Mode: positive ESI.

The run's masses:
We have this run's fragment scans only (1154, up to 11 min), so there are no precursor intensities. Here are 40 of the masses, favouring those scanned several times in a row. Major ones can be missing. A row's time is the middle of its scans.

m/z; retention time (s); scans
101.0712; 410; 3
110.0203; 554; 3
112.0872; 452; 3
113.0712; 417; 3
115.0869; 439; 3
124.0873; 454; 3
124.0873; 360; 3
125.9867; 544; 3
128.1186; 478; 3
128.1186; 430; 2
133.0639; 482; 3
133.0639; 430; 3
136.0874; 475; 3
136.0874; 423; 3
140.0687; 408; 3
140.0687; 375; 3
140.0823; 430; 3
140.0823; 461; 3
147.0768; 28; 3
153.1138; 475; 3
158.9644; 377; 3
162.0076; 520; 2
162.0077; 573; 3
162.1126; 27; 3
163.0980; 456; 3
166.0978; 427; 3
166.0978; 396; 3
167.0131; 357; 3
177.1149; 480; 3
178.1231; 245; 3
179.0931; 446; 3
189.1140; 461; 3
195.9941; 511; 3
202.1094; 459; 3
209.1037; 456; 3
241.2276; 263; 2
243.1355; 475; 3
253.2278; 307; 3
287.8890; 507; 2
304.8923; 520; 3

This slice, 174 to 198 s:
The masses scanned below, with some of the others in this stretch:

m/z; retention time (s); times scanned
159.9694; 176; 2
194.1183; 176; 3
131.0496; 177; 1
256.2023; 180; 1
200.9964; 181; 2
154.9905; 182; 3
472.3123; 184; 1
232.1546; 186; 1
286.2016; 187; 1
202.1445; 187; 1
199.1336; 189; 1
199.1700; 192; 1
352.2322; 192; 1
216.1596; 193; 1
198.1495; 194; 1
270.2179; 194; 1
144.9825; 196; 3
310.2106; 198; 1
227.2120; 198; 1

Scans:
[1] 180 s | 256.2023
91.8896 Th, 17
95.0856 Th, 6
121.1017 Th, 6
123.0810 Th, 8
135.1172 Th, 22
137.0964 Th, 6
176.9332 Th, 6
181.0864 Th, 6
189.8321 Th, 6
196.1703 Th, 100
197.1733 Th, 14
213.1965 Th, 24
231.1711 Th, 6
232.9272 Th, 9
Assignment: Tentative formulas, best first: C13H26N3O2+, score 0.37. Mass differences fit HNCO to 213.1965. Low-mass fragments fit 137.0964 C9H13O+, 135.1172 C10H15+, 123.0810 C8H11O+, 121.1017 C9H13+, 95.0856 C7H11+.

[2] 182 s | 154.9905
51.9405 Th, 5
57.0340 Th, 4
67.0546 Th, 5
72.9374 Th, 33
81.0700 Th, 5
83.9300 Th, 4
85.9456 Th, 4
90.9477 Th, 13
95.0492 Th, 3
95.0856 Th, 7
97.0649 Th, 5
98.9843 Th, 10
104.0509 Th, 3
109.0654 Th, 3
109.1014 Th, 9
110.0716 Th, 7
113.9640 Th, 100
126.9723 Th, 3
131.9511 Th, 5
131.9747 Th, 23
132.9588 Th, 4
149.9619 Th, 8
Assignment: Likely inorganic or metal-containing ion. Confidence 0.80.

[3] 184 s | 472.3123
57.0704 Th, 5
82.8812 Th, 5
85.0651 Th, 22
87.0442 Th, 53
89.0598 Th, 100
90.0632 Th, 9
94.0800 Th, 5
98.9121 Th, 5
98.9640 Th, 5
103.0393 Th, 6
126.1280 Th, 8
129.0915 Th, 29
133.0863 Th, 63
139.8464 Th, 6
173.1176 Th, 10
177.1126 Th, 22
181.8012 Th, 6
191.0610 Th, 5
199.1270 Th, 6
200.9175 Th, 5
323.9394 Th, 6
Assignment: Tentatively C=CCOCCOCCOCCOCCOCCOCCOCCOCCOCCO (C21H42O10, [M+NH4]+). Confidence 0.60.
Chance of each structure for C21H42O10 [M+NH4]+: C=CCOCCOCCOCCOCCOCCOCCOCCOCCOCCO, p=0.60; none of these, p=0.40

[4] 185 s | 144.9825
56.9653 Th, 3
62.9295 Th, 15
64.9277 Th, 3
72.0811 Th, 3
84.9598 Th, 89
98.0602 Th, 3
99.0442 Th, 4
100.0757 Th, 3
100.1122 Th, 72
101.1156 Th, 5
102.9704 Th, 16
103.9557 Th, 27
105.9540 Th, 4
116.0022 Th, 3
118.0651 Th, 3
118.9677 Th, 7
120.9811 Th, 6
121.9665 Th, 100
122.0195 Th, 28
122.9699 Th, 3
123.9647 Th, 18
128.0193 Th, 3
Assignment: Likely inorganic or metal-containing ion. Confidence 0.80.

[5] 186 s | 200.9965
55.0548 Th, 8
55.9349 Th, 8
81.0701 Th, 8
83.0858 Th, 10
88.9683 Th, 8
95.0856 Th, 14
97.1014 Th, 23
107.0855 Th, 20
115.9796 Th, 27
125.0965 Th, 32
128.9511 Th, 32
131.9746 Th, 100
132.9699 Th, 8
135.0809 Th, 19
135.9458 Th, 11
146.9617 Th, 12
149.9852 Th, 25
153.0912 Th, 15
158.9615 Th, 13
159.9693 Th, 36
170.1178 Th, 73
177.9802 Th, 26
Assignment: Likely inorganic or metal-containing ion. A better scan would help confirm this. Confidence 0.78.

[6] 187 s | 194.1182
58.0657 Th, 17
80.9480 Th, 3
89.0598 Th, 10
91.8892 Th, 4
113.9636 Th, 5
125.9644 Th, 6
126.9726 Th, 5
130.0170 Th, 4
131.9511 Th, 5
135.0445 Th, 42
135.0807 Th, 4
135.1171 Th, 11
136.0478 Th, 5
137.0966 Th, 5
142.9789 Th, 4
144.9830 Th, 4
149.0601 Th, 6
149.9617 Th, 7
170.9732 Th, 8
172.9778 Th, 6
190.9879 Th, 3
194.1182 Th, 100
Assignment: Best ion formula, uncertain: C11H16NO2+. Confidence 0.66.
Chance of each structure for C11H16NO2 [M]+: (3-carboxyphenyl)methyl-trimethylazanium, C[N+](C)(C)Cc1cccc(C(=O)O)c1, p=0.47; (4-carboxyphenyl)methyl-trimethylazanium, C[N+](C)(C)Cc1ccc(C(=O)O)cc1, p=0.05; none of these, p=0.48

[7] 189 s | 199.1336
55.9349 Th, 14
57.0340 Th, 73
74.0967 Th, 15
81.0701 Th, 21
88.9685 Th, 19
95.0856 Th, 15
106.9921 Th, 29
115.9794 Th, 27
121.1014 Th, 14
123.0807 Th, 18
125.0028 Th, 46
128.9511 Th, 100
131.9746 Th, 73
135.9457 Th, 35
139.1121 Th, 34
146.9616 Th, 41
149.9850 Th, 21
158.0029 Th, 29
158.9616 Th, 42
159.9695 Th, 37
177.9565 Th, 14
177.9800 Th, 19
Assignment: C11H19O3+; most likely C11H18O3 as [M+H]+. No structure assigned. Much of the strong signal is not assigned to this ion.

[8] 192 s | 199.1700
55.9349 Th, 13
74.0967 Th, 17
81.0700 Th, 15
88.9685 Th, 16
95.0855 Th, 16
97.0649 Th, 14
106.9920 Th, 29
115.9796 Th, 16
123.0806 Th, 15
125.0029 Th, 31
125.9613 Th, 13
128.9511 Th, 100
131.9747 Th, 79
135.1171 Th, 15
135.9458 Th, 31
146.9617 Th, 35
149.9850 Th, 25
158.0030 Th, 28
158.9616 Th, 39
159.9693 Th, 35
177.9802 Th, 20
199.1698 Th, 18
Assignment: C12H23O2+; most likely C12H22O2 as [M+H]+. No structure assigned. Much of the strong signal is not assigned to this ion.

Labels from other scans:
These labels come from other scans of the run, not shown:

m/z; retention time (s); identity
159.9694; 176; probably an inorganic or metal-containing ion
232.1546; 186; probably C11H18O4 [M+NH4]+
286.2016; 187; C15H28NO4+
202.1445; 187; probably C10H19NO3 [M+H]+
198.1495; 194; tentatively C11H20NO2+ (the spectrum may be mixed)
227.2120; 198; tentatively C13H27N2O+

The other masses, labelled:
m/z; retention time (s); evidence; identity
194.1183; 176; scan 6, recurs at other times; tentatively C11H16NO2+ (perhaps background, or a peak's tail)
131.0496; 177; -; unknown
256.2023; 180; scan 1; unknown
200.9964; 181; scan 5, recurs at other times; probably an inorganic or metal-containing ion (perhaps background, or a peak's tail)
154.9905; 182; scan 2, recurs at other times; probably an inorganic or metal-containing ion (perhaps background, or a peak's tail)
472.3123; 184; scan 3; tentatively C=CCOCCOCCOCCOCCOCCOCCOCCOCCOCCO, C21H42O10 [M+NH4]+, usually a lab contaminant
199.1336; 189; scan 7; probably C11H18O3 [M+H]+ (the spectrum may be mixed)
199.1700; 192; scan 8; probably C12H22O2 [M+H]+ (the spectrum may be mixed)
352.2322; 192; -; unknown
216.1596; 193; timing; probably [M+NH4]+ of the molecule that gives 199.1336 (C11H18O3)
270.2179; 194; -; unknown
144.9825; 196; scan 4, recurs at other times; probably an inorganic or metal-containing ion (perhaps background, or a peak's tail)
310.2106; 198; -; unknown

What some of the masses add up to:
- At 189 s, 2 masses probably come from one molecule, C11H18O3: 199.1336 [M+H]+ and 216.1596 [M+NH4]+.